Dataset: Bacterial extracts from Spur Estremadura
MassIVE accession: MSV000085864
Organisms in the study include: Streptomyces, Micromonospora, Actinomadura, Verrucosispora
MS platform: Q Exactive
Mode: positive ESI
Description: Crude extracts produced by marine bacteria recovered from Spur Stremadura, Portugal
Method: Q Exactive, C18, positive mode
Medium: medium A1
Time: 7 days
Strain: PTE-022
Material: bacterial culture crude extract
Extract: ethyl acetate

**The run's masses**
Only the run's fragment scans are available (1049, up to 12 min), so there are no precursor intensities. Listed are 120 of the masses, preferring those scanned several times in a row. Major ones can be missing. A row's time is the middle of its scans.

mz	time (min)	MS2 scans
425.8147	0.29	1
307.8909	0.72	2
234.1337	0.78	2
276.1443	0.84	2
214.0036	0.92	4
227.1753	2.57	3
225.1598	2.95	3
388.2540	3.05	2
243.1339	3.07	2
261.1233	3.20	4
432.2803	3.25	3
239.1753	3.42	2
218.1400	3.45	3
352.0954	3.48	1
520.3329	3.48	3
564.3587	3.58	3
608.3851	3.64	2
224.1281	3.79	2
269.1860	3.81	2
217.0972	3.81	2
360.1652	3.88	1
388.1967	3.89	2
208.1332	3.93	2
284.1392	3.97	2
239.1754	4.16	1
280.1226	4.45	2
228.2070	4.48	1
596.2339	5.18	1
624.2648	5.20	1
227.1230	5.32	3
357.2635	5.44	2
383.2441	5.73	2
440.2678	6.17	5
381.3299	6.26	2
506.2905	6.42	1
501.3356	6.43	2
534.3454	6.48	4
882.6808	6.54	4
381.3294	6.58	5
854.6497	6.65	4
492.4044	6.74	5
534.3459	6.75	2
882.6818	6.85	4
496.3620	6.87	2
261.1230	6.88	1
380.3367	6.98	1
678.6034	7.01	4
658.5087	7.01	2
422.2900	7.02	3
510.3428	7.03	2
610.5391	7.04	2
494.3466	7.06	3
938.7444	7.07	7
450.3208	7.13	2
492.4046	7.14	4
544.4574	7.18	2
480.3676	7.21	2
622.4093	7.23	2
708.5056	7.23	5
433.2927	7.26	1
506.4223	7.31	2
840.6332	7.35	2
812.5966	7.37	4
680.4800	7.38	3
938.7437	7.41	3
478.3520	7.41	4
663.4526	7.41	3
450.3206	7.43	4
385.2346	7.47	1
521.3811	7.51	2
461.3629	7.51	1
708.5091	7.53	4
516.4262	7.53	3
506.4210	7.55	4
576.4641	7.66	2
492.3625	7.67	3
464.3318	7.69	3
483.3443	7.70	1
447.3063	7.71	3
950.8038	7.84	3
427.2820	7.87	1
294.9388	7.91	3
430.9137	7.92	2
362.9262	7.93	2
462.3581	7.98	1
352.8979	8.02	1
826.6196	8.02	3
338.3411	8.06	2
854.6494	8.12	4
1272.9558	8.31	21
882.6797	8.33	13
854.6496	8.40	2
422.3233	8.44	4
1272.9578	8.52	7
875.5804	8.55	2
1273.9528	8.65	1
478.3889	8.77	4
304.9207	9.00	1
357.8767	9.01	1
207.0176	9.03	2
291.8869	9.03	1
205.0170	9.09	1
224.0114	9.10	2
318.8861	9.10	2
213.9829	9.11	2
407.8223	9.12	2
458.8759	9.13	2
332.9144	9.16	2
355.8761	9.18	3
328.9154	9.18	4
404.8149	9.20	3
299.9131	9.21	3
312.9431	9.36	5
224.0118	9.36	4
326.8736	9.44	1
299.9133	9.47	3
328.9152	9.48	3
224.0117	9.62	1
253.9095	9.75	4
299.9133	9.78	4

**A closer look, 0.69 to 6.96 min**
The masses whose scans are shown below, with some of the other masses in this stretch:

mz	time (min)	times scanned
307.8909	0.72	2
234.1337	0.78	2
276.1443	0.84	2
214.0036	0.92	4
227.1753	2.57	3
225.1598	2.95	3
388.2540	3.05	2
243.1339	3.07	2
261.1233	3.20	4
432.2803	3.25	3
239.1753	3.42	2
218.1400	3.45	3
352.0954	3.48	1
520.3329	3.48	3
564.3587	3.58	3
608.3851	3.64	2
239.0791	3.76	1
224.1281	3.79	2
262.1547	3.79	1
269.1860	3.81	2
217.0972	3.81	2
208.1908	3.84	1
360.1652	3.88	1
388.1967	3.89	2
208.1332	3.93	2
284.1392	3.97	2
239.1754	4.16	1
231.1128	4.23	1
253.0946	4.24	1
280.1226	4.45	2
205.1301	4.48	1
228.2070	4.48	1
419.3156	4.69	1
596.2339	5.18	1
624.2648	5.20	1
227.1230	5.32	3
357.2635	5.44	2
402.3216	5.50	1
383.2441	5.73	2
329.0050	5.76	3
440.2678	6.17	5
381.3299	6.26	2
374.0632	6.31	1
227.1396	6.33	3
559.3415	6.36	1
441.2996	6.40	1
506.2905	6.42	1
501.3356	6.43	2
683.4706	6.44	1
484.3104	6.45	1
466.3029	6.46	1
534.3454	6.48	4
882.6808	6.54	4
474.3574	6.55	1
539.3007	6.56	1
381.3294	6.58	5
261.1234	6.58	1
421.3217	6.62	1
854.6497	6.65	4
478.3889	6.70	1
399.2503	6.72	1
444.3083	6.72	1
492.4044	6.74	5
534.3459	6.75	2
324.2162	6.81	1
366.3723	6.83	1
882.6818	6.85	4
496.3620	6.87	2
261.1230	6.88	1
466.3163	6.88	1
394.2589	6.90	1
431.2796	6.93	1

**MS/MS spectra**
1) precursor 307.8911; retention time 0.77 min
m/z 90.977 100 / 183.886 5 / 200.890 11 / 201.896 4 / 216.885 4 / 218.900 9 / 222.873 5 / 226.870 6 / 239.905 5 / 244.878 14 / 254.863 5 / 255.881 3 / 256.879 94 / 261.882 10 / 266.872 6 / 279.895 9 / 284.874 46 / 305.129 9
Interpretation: Reads as inorganic or metal-containing ion.

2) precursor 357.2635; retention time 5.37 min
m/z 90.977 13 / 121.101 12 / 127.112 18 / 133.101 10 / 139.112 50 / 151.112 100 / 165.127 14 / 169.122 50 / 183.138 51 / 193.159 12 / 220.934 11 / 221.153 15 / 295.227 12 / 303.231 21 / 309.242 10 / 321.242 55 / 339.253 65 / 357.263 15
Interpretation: C20H37O5+; most likely C20H36O5 as [M+H]+. No structure assigned.
Chance of each structure for C20H36O5 [M+H]+: Lagochilin, CC1CCC2C(C)(CO)C(O)CCC2(C)C12CCC(CO)(CCO)O2: 0.09; CC(C)(O)C1CCC(C)(C2CCC(C3(C)CCC(C(C)(C)O)O3)O2)O1: 0.04; none of these: 0.87
Fragment ions: m/z 357.263 C20H37O5+ (precursor); m/z 339.253 C20H35O4+ loss of H2O; m/z 321.242 C20H33O3+ loss of 2 H2O; m/z 309.242 C19H33O3+ loss of CH4O2; m/z 303.231 C20H31O2+ loss of 3 H2O; m/z 295.227 C18H31O3+ loss of C2H6O2; m/z 193.159 C13H21O+ loss of C7H16O4; m/z 183.138 C11H19O2+ loss of C9H18O3; m/z 169.122 C10H17O2+ loss of C10H20O3; m/z 165.127 C11H17O+ loss of C9H20O4; m/z 151.112 C10H15O+; m/z 139.112 C9H15O+; m/z 133.101 C10H13+; m/z 127.112 C8H15O+; m/z 121.101 C9H13+

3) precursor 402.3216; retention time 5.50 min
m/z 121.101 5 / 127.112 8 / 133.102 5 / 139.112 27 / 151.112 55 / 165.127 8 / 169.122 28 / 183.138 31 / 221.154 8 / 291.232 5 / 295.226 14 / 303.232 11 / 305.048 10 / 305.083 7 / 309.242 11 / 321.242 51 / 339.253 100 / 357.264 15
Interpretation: Ion formula C22H44NO5+; adduct and structure open.
Fragment ions: m/z 357.264 C20H37O5+ loss of C2H7N; m/z 339.253 C20H35O4+; m/z 321.242 C20H33O3+; m/z 309.242 C19H33O3+; m/z 303.232 C20H31O2+; m/z 291.232 C19H31O2+; m/z 221.154 C14H21O2+; m/z 183.138 C11H19O2+; m/z 169.122 C10H17O2+; m/z 165.127 C11H17O+; m/z 151.112 C10H15O+; m/z 139.112 C9H15O+; m/z 133.102 C10H13+; m/z 127.112 C8H15O+; m/z 121.101 C9H13+

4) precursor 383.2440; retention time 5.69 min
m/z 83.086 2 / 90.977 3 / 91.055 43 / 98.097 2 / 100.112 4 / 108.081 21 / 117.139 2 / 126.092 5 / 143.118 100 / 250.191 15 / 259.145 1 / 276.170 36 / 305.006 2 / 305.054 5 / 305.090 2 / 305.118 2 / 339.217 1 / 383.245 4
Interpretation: [M+H]+ of C22H30N4O2, probably 1-benzyl-3-[6-(benzylcarbamoylamino)hexyl]urea, O=C(NCCCCCCNC(=O)NCc1ccccc1)NCc1ccccc1. Likely class: Benzene and substituted derivatives.
Chance of each structure for C22H30N4O2 [M+H]+: 1-benzyl-3-[6-(benzylcarbamoylamino)hexyl]urea, O=C(NCCCCCCNC(=O)NCc1ccccc1)NCc1ccccc1: 0.74; none of these: 0.26
Fragment ions: m/z 383.245 C22H31N4O2+ (precursor); m/z 276.170 C15H22N3O2+ from *C(=O)NCCCCCCNC(=O)NCc1ccccc1; m/z 250.191 C14H24N3O+ from *NCCCCCCNC(=O)NCc1ccccc1; m/z 143.118 C7H15N2O+; m/z 126.092 C7H12NO+; m/z 108.081 C7H10N+ from *NCc1ccccc1; m/z 100.112 C6H14N+; m/z 91.055 C7H7+ benzyl/tropylium

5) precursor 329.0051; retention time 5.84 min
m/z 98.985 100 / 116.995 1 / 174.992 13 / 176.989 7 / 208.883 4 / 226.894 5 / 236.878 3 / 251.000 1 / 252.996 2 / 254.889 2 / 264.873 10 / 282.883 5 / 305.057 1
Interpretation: Reads as inorganic or metal-containing ion.

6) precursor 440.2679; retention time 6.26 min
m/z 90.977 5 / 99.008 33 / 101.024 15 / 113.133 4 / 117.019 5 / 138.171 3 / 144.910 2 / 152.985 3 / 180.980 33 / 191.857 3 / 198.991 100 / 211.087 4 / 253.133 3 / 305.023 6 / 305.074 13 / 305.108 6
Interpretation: [M+NH4]+ of C20H38O7S; probably Docusate, CCCCC(CC)COC(=O)CC(C(=O)OCC(CC)CCCC)S(=O)(=O)O or a near isomer. Likely class: Fatty Acyls.
Chance of each structure for C20H38O7S [M+NH4]+: Docusate, CCCCC(CC)COC(=O)CC(C(=O)OCC(CC)CCCC)S(=O)(=O)O: 0.32; 1,4-di(octan-3-yloxy)-1,4-dioxobutane-2-sulfonic acid, CCCCCC(CC)OC(=O)CC(C(=O)OC(CC)CCCCC)S(=O)(=O)O: 0.04; 1,4-dioctoxy-1,4-dioxobutane-2-sulfonic acid, CCCCCCCCOC(=O)CC(C(=O)OCCCCCCCC)S(=O)(=O)O: 0.03; none of these: 0.61
Fragment ions: m/z 198.991 C4H7O7S+; m/z 180.980 C4H5O6S+; m/z 117.019 C4H5O4+; m/z 113.133 C8H17+; m/z 101.024 C4H5O3+; m/z 99.008 C4H3O3+

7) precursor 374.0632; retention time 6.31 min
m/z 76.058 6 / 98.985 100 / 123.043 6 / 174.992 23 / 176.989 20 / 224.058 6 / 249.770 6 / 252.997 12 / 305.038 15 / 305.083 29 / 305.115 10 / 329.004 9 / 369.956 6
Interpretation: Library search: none. Formula candidates: C12H18NNaO9P+ 0.29.

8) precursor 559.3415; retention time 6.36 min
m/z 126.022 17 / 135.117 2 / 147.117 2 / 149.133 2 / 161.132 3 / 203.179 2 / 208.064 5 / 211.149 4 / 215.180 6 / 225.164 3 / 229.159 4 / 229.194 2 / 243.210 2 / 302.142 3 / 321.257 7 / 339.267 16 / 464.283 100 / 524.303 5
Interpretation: Tentatively CC(=O)OC1CCC2(C)C(C1)CC(O)C1C2CCC2(C)C(C(C)CCC(=O)NCCS(=O)(=O)O)CCC12 or a related isomer (C28H47NO7S, [M+NH4]+). Likely class: Steroids and steroid derivatives.
Chance of each structure for C28H47NO7S [M+NH4]+: CC(=O)OC1CCC2(C)C(C1)CC(O)C1C2CCC2(C)C(C(C)CCC(=O)NCCS(=O)(=O)O)CCC12: 0.25; CC(=O)OC1CCC2(C)C(CCC3C2CC(O)C2(C)C(C(C)CCC(=O)NCCS(=O)(=O)O)CCC32)C1 (in silico): 0.07; none of these: 0.68
Fragment ions: m/z 524.303 C28H46NO6S+ loss of H2O + NH3; m/z 464.283 C26H42NO4S+; m/z 339.267 C19H35N2O3+; m/z 229.159 C16H21O+; m/z 215.180 C16H23+; m/z 208.064 C7H14NO4S+; m/z 126.022 C2H8NO3S+

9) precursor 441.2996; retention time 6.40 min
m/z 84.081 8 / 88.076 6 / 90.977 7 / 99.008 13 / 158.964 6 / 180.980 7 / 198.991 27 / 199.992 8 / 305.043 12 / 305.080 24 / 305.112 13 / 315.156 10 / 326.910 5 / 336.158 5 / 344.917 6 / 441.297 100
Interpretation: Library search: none. No formula scored well. Small ions: 88.076 C4H10NO+, 84.081 C5H10N+.

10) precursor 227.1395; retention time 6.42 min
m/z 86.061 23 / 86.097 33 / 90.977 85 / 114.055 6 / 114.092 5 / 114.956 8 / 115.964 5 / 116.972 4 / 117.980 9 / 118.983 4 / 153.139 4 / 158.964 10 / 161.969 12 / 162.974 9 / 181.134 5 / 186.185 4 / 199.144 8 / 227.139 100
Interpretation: Ion formula C11H19N2O3+; adduct and structure open.

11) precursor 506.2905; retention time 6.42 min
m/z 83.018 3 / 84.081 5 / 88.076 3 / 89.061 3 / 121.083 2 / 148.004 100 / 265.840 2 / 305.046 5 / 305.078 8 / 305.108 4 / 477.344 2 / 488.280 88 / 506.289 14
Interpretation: Ion formula C26H45NNaO5S+; adduct and structure open. This ion alone may not settle the call.
Fragment ions: m/z 506.289 C26H45NNaO5S+ (precursor); m/z 488.280 C26H43NNaO4S+ loss of H2O; m/z 84.081 C5H10N+

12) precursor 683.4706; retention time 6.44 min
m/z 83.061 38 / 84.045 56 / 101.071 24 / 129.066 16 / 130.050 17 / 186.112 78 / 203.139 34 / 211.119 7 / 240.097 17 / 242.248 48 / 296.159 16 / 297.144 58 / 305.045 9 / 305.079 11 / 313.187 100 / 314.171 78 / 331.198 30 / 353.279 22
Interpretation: Tentative composition C34H63N6O8+.
Fragment ions: m/z 242.248 C15H32NO+; m/z 240.097 C10H14N3O4+; m/z 203.139 C9H19N2O3+; m/z 186.112 C9H16NO3+; m/z 130.050 C5H8NO3+; m/z 129.066 C5H9N2O2+; m/z 101.071 C4H9N2O+; m/z 84.045 C4H6NO+; m/z 83.061 C4H7N2+

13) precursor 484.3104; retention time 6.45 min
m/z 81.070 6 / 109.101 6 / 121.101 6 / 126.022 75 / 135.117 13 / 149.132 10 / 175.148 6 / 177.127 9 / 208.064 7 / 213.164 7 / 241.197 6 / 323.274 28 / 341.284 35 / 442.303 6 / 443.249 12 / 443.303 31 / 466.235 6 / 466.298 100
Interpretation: C26H45NO5S, [M+H]+: Taurolithocholic acid or an isomer (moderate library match). CC(CCC(=O)NCCS(=O)(=O)O)C1CCC2C3CCC4CC(O)CCC4(C)C3CCC12C. Belongs to Lipids and lipid-like molecules / Steroids and steroid derivatives.
Fragment ions: m/z 466.298 C26H44NO4S+ loss of H2O; m/z 341.284 C24H37O+; m/z 323.274 C24H35+; m/z 213.164 C16H21+; m/z 208.064 C7H14NO4S+; m/z 177.127 C12H17O+; m/z 175.148 C13H19+; m/z 149.132 C11H17+; m/z 135.117 C10H15+; m/z 126.022 C2H8NO3S+; m/z 121.101 C9H13+; m/z 109.101 C8H13+; m/z 81.070 C6H9+

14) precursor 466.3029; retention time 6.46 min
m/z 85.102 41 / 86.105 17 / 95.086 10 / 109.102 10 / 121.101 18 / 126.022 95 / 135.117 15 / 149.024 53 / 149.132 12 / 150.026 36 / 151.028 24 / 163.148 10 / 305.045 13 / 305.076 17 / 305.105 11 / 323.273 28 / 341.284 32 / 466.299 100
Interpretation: Appears at about the same time as scan 13, and the two masses fit one molecule, C26H45NO5S, as [M+H]+ there and [M+H-H2O]+ here. That would make the ion C26H44NO4S+.
Fragment ions: m/z 466.299 C26H44NO4S+ (precursor); m/z 341.284 C24H37O+ loss of C2H7NO3S; m/z 323.273 C24H35+; m/z 163.148 C12H19+; m/z 149.132 C11H17+; m/z 149.024 C8H5O3+; m/z 135.117 C10H15+; m/z 126.022 C2H8NO3S+; m/z 121.101 C9H13+; m/z 109.102 C8H13+; m/z 95.086 C7H11+; m/z 85.102 C6H13+

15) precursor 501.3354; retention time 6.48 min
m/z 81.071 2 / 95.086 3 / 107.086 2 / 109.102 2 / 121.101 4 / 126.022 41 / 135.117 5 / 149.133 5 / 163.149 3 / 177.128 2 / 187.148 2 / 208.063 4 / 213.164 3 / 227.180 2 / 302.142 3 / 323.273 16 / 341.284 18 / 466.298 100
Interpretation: Elutes with scan 13, and together they fit one molecule, C26H45NO5S, as [M+H]+ there and [M+NH4]+ here. Taurolithocholic acid, CC(CCC(=O)NCCS(=O)(=O)O)C1CCC2C3CCC4CC(O)CCC4(C)C3CCC12C or a close isomer (C26H45NO5S, [M+NH4]+). Likely class: Steroids and steroid derivatives.
Chance of each structure for C26H45NO5S [M+NH4]+: Taurolithocholic acid, CC(CCC(=O)NCCS(=O)(=O)O)C1CCC2C3CCC4CC(O)CCC4(C)C3CCC12C: 0.42; CC(CCC(=O)NCCS(=O)(=O)O)C1CCC2C3CCC4CC(O)CCC4(C)C3CC(C)C12: 0.03; none of these: 0.55
Fragment ions: m/z 466.298 C26H44NO4S+ loss of H2O + NH3; m/z 149.133 C11H17+; m/z 135.117 C10H15+; m/z 126.022 C2H8NO3S+

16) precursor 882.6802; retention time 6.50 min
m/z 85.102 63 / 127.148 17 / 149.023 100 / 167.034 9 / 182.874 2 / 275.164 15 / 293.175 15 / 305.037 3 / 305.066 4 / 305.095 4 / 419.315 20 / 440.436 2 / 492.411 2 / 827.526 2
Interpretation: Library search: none. No formula scored well. Small ions: 127.148 C9H19+, 85.102 C6H13+.

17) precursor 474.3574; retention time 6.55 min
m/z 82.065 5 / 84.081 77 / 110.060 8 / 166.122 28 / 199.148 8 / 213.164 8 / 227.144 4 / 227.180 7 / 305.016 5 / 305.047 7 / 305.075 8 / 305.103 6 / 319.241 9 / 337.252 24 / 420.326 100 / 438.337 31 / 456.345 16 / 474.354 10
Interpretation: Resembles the [M+H]+ spectrum of Pro-CA (CC(CCC(=O)N1CCCC1C(=O)O)C1CCC2C3C(O)CC4CC(O)CCC4(C)C3CC(O)C12C, m/z 506.3476); the precursor differs by -O2. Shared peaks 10, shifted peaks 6. Likely C29H47NO4, observed as [M+H]+. Reads as two oxygens fewer. The scaffold is a hypothesis.
Fragment ions: m/z 474.354 C29H48NO4+ (precursor); m/z 456.345 C29H46NO3+ loss of H2O; m/z 438.337 C29H44NO2+ loss of 2 H2O; m/z 420.326 C29H42NO+ loss of 3 H2O; m/z 227.180 C17H23+; m/z 227.144 C16H19O+; m/z 213.164 C16H21+; m/z 199.148 C15H19+; m/z 166.122 C10H16NO+; m/z 84.081 C5H10N+; m/z 82.065 C5H8N+

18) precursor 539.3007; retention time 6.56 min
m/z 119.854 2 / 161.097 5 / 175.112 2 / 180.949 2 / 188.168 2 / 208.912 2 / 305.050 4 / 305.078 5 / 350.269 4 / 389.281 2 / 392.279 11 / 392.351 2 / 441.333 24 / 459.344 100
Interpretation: C27H48NaO7S+; most likely C27H48O7S as [M+Na]+. No structure assigned. Likely class: Steroids and steroid derivatives. This ion alone may not settle the call.
Fragment ions: m/z 459.344 C27H48NaO4+ loss of SO3; m/z 441.333 C27H46NaO3+ loss of H2O4S; m/z 161.097 C11H13O+

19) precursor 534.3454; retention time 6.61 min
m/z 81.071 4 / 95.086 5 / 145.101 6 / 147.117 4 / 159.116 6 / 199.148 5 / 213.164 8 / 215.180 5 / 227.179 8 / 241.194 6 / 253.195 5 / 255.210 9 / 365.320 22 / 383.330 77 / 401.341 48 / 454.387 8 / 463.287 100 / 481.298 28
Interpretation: Comes out with scan 18, and together they fit one molecule, C27H48O7S, as [M+Na]+ there and [M+NH4]+ here. That would make the ion C27H52NO7S+.

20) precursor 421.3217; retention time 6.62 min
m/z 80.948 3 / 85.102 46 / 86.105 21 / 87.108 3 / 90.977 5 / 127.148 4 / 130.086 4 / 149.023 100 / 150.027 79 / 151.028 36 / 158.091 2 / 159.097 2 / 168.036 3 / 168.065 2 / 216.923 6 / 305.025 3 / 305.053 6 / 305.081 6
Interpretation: Tentative composition C26H43O4+. What was isolated is the M+2 isotope of that ion.

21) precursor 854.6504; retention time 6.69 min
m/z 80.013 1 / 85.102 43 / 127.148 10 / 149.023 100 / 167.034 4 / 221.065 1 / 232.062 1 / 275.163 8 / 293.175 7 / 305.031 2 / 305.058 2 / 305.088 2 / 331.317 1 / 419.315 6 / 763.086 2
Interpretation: C52H88NO8+; most likely C26H42O4 as [2M+NH4]+. No structure assigned. Likely class: Benzene and substituted derivatives. This ion alone may not settle the call.
Fragment ions: m/z 419.315 C26H43O4+; m/z 293.175 C17H25O4+; m/z 275.163 C17H23O3+; m/z 167.034 C8H7O4+; m/z 149.023 C8H5O3+; m/z 127.148 C9H19+; m/z 85.102 C6H13+

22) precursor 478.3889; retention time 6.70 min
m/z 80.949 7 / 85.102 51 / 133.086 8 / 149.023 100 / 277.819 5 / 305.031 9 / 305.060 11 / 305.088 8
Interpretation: C29H52NO4+; most likely C29H48O4 as [M+NH4]+. No structure assigned. Likely class: Benzene and substituted derivatives.
Fragment ions: m/z 149.023 C8H5O3+; m/z 85.102 C6H13+

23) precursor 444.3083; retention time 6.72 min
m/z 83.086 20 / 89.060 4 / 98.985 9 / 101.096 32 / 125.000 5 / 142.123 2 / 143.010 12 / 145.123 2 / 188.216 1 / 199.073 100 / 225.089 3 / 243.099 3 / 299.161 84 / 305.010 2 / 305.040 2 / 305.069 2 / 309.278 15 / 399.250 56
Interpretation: C20H47NO7P+; most likely C20H43O7P as [M+NH4]+. No structure assigned.
Chance of each structure for C20H43O7P [M+NH4]+: CCCCCCOCCOP(=O)(OCCOCCCC)OCCOCCCC (in silico): 0.10; none of these: 0.90
Fragment ions: m/z 399.250 C18H40O7P+ loss of C2H7N; m/z 299.161 C12H28O6P+ loss of C8H19NO; m/z 199.073 C6H16O5P+; m/z 143.010 C2H8O5P+; m/z 125.000 C2H6O4P+; m/z 101.096 C6H13O+; m/z 98.985 H4O4P+; m/z 83.086 C6H11+

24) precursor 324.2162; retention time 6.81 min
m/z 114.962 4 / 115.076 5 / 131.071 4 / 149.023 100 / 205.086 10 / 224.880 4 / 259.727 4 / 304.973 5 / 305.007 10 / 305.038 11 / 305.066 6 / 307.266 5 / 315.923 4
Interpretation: Ion formula C18H30NO4+; adduct and structure open. A better scan would help confirm this.
Fragment ions: m/z 149.023 C8H5O3+; m/z 131.071 C6H11O3+ loss of C12H19NO; m/z 115.076 C6H11O2+

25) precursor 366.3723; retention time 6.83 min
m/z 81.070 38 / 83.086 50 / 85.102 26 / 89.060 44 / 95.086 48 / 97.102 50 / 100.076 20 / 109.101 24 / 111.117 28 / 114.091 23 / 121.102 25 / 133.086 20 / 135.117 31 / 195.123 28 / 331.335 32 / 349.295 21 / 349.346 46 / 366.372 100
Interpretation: Tentatively the lipid FA 24:1 amide (C24H47NO, [M+H]+).
Fragment ions: m/z 366.372 C24H48NO+ (precursor); m/z 349.346 C24H45O+ loss of NH3; m/z 331.335 C24H43+ loss of H2O + NH3; m/z 135.117 C10H15+; m/z 121.102 C9H13+; m/z 114.091 C6H12NO+; m/z 111.117 C8H15+; m/z 109.101 C8H13+; m/z 100.076 C5H10NO+; m/z 97.102 C7H13+; m/z 95.086 C7H11+; m/z 85.102 C6H13+; m/z 83.086 C6H11+; m/z 81.070 C6H9+

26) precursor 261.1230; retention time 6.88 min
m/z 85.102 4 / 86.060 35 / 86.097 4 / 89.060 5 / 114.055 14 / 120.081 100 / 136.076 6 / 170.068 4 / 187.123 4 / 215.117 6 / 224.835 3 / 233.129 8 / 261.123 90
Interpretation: [M+H]+ of C14H16N2O3; probably cyclo(-L-Phe-D-6-Hyp), O=C1C(Cc2ccccc2)N=C(O)C2(O)CCCN12 or a near isomer. Likely class: Carboxylic acids and derivatives.
Fragment ions: m/z 261.123 C14H17N2O3+ (precursor); m/z 233.129 C13H17N2O2+ loss of CO; m/z 215.117 C13H15N2O+ loss of CH2O2; m/z 136.076 C8H10NO+ loss of C6H7NO2; m/z 120.081 C8H10N+ loss of C6H7NO3; m/z 114.055 C5H8NO2+ loss of C9H9NO; m/z 86.060 C4H8NO+ loss of C10H9NO2

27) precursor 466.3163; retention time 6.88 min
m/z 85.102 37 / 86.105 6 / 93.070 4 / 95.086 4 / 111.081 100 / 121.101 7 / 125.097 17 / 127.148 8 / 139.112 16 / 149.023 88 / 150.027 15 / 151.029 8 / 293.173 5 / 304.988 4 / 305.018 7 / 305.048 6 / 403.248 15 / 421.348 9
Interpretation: Tentative composition C26H44NO6+.
Fragment ions: m/z 403.248 C24H35O5+; m/z 293.173 C17H25O4+ loss of C9H19NO2; m/z 149.023 C8H5O3+; m/z 139.112 C9H15O+; m/z 127.148 C9H19+; m/z 125.097 C8H13O+; m/z 121.101 C9H13+; m/z 111.081 C7H11O+; m/z 95.086 C7H11+; m/z 93.070 C7H9+; m/z 85.102 C6H13+

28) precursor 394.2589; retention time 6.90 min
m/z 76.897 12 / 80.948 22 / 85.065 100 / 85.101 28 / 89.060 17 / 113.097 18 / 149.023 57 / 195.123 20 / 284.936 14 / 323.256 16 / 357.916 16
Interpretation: C22H36NO5+; most likely C22H32O5 as [M+NH4]+. No structure assigned.
Chance of each structure for C22H32O5 [M+NH4]+: 1-O-nonyl 2-O-(oxolan-2-ylmethyl) benzene-1,2-dicarboxylate, CCCCCCCCCOC(=O)c1ccccc1C(=O)OCC1CCCO1: 0.31; none of these: 0.69
Fragment ions: m/z 323.256 C20H35O3+ loss of C2HNO2; m/z 195.123 C8H19O5+ loss of C14H17N; m/z 149.023 C8H5O3+; m/z 113.097 C7H13O+; m/z 85.101 C6H13+; m/z 85.065 C5H9O+

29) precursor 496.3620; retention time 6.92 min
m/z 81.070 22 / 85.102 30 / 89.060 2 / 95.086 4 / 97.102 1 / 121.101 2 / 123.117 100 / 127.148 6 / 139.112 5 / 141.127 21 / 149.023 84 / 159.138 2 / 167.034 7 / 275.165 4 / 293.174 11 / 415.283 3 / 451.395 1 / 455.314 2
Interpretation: Tentative composition C28H50NO6+. A better scan would help confirm this.
Fragment ions: m/z 293.174 C17H25O4+; m/z 167.034 C8H7O4+; m/z 149.023 C8H5O3+; m/z 141.127 C9H17O+; m/z 139.112 C9H15O+; m/z 127.148 C9H19+; m/z 123.117 C9H15+; m/z 95.086 C7H11+; m/z 85.102 C6H13+; m/z 81.070 C6H9+

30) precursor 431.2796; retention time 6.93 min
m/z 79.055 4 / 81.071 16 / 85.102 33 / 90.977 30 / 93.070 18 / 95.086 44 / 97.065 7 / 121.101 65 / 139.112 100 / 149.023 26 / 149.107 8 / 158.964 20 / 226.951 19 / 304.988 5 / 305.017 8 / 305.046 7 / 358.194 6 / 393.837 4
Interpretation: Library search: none. No formula scored well. Small ions: 85.102 C6H13+, 81.071 C6H9+.

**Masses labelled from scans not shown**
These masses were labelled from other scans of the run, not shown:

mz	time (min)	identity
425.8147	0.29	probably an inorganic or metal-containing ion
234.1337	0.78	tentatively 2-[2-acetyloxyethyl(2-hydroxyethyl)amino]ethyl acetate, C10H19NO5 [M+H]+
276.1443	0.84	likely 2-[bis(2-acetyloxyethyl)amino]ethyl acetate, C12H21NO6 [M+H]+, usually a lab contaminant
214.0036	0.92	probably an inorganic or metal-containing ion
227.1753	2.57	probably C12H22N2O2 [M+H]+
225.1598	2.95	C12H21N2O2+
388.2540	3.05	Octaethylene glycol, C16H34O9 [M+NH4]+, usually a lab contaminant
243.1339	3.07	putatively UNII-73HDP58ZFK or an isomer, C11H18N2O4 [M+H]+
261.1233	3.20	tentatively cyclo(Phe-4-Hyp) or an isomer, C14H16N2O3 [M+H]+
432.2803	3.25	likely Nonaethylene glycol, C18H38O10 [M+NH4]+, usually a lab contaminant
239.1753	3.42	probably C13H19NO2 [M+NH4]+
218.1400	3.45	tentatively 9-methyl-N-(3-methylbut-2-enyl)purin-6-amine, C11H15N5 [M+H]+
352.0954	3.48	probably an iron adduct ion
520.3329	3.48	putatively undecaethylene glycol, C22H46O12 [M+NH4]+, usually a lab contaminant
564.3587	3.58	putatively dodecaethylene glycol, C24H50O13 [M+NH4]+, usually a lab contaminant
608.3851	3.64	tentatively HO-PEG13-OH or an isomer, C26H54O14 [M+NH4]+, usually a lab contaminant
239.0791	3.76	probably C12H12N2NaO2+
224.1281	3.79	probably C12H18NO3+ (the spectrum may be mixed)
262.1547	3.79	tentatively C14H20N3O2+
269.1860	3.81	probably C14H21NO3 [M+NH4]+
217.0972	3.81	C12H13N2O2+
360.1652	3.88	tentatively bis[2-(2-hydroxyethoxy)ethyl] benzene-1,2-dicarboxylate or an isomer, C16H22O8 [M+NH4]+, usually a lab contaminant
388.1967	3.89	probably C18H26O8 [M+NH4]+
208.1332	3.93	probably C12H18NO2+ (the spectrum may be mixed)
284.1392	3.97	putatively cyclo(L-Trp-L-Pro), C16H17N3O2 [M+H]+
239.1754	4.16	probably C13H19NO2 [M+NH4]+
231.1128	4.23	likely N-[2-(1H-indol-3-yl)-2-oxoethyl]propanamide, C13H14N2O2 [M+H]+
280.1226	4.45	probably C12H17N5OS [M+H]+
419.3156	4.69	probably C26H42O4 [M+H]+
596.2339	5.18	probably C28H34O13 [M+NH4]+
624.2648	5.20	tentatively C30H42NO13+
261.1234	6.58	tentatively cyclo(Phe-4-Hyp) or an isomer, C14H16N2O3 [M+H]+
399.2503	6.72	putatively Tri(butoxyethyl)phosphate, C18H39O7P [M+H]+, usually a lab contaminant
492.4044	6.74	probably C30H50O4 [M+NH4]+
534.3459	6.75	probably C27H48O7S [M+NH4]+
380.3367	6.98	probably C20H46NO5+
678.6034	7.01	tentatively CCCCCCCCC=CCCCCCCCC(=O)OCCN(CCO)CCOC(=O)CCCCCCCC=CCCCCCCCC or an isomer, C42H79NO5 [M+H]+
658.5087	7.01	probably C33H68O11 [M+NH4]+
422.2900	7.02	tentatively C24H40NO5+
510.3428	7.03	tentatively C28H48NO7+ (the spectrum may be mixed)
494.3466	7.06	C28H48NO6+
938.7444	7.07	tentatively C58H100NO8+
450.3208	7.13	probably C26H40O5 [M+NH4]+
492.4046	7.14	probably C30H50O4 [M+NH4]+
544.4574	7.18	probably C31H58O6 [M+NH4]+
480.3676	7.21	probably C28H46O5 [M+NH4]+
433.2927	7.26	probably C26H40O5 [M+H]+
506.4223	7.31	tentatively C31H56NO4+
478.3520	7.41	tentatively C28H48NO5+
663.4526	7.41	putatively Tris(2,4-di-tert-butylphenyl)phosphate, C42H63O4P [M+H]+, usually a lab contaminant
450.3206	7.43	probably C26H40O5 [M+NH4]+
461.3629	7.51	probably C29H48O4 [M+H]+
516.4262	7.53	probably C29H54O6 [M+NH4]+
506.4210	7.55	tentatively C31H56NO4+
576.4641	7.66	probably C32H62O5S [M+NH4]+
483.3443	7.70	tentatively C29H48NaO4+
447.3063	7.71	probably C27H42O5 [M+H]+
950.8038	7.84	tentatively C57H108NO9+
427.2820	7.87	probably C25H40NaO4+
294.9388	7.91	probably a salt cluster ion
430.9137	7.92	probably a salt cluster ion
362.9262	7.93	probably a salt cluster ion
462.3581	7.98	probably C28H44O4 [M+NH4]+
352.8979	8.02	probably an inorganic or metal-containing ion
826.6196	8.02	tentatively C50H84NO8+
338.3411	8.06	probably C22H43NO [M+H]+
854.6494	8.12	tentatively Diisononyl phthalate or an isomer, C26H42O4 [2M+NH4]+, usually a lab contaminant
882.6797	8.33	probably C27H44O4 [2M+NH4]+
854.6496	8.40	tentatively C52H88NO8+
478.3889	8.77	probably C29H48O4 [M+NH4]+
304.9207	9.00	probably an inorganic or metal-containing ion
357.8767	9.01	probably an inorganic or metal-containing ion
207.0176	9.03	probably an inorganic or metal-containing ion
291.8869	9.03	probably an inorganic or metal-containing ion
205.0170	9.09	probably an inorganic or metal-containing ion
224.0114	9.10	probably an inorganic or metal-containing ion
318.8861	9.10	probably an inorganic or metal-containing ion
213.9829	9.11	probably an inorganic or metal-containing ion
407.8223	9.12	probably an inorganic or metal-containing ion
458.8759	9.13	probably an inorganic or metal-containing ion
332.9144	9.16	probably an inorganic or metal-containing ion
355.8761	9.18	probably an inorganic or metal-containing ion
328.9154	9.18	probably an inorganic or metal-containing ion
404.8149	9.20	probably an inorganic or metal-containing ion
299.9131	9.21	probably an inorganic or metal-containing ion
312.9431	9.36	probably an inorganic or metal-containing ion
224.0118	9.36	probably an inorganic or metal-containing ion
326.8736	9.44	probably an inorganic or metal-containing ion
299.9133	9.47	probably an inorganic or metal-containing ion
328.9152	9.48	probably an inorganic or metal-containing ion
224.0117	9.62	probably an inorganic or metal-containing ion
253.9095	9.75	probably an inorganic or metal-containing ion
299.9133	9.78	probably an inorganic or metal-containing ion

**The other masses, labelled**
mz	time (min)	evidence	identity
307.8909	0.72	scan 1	probably an inorganic or metal-containing ion
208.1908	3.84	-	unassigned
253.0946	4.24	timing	probably [M+Na]+ of the molecule that gives 231.1128 (likely N-[2-(1H-indol-3-yl)-2-oxoethyl]propanamide)
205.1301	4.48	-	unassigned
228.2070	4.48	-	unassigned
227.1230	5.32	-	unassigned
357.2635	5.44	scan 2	probably C20H36O5 [M+H]+
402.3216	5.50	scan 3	C22H44NO5+
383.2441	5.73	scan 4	likely 1-benzyl-3-[6-(benzylcarbamoylamino)hexyl]urea, C22H30N4O2 [M+H]+, usually a lab contaminant
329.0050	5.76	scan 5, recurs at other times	probably an inorganic or metal-containing ion (perhaps background, or a peak's tail)
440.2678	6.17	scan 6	likely Docusate or an isomer, C20H38O7S [M+NH4]+, usually a lab contaminant
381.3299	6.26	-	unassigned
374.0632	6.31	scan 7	unassigned
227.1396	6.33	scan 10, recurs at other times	probably C11H19N2O3+ (perhaps background, or a peak's tail)
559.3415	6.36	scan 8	tentatively CC(=O)OC1CCC2(C)C(C1)CC(O)C1C2CCC2(C)C(C(C)CCC(=O)NCCS(=O)(=O)O)CCC12 or an isomer, C28H47NO7S [M+NH4]+
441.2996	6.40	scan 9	unassigned
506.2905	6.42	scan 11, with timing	probably [M+Na]+ of the molecule that gives 501.3356 (Taurolithocholic acid or an isomer)
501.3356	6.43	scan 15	Taurolithocholic acid or an isomer, C26H45NO5S [M+NH4]+
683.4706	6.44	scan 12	tentatively C34H63N6O8+
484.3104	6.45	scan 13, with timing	probably [M+H]+ of the molecule that gives 501.3356 (Taurolithocholic acid or an isomer)
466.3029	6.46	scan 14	tentatively C26H44NO4S+
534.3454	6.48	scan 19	probably C27H48O7S [M+NH4]+
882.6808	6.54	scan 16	unassigned
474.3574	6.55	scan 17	probably C29H47NO4 [M+H]+
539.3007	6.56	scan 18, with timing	probably [M+Na]+ of the molecule that gives 534.3454 (C27H48O7S)
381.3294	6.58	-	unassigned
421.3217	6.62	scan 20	perhaps an isotope peak of C26H43O4+
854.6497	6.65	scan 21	probably C26H42O4 [2M+NH4]+
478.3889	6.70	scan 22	probably C29H48O4 [M+NH4]+
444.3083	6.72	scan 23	probably C20H43O7P [M+NH4]+
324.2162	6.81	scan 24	probably C18H30NO4+
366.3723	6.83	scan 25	tentatively FA 24:1 amide, C24H47NO [M+H]+, usually a lab contaminant
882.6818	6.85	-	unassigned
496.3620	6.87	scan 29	tentatively C28H50NO6+
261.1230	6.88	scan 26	likely cyclo(-L-Phe-D-6-Hyp) or an isomer, C14H16N2O3 [M+H]+
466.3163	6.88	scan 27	tentatively C26H44NO6+
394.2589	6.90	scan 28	probably C22H32O5 [M+NH4]+
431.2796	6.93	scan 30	unassigned
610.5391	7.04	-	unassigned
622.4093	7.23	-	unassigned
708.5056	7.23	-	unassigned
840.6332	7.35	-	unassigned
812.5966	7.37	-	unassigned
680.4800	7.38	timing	probably [M+NH4]+ of the molecule that gives 663.4526 (putatively Tris(2,4-di-tert-butylphenyl)phosphate), usually a lab contaminant
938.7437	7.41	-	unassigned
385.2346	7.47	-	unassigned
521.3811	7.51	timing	probably [M+Na]+ of the molecule that gives 516.4262 (C29H54O6)
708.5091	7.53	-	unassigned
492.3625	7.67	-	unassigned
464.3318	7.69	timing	probably [M+NH4]+ of the molecule that gives 447.3063 (C27H42O5)
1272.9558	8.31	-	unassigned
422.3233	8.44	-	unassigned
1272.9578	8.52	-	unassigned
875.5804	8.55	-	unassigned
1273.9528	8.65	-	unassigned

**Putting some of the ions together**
- At 4.23 min, 2 masses probably come from one molecule, likely N-[2-(1H-indol-3-yl)-2-oxoethyl]propanamide (C13H14N2O2): 231.1128 [M+H]+ and 253.0946 [M+Na]+.
- At 6.43 min, 3 masses probably come from one molecule, Taurolithocholic acid or an isomer (C26H45NO5S): 501.3356 [M+NH4]+, 484.3104 [M+H]+ and 506.2905 [M+Na]+.
- At 6.48 min, 2 masses probably come from one molecule, C27H48O7S: 534.3454 [M+NH4]+ and 539.3007 [M+Na]+.
- At 7.41 min, 2 masses probably come from one molecule, putatively Tris(2,4-di-tert-butylphenyl)phosphate (C42H63O4P), usually a lab contaminant: 663.4526 [M+H]+ and 680.4800 [M+NH4]+.
- At 7.53 min, 2 masses probably come from one molecule, C29H54O6: 516.4262 [M+NH4]+ and 521.3811 [M+Na]+.
- At 7.71 min, 2 masses probably come from one molecule, C27H42O5: 447.3063 [M+H]+ and 464.3318 [M+NH4]+.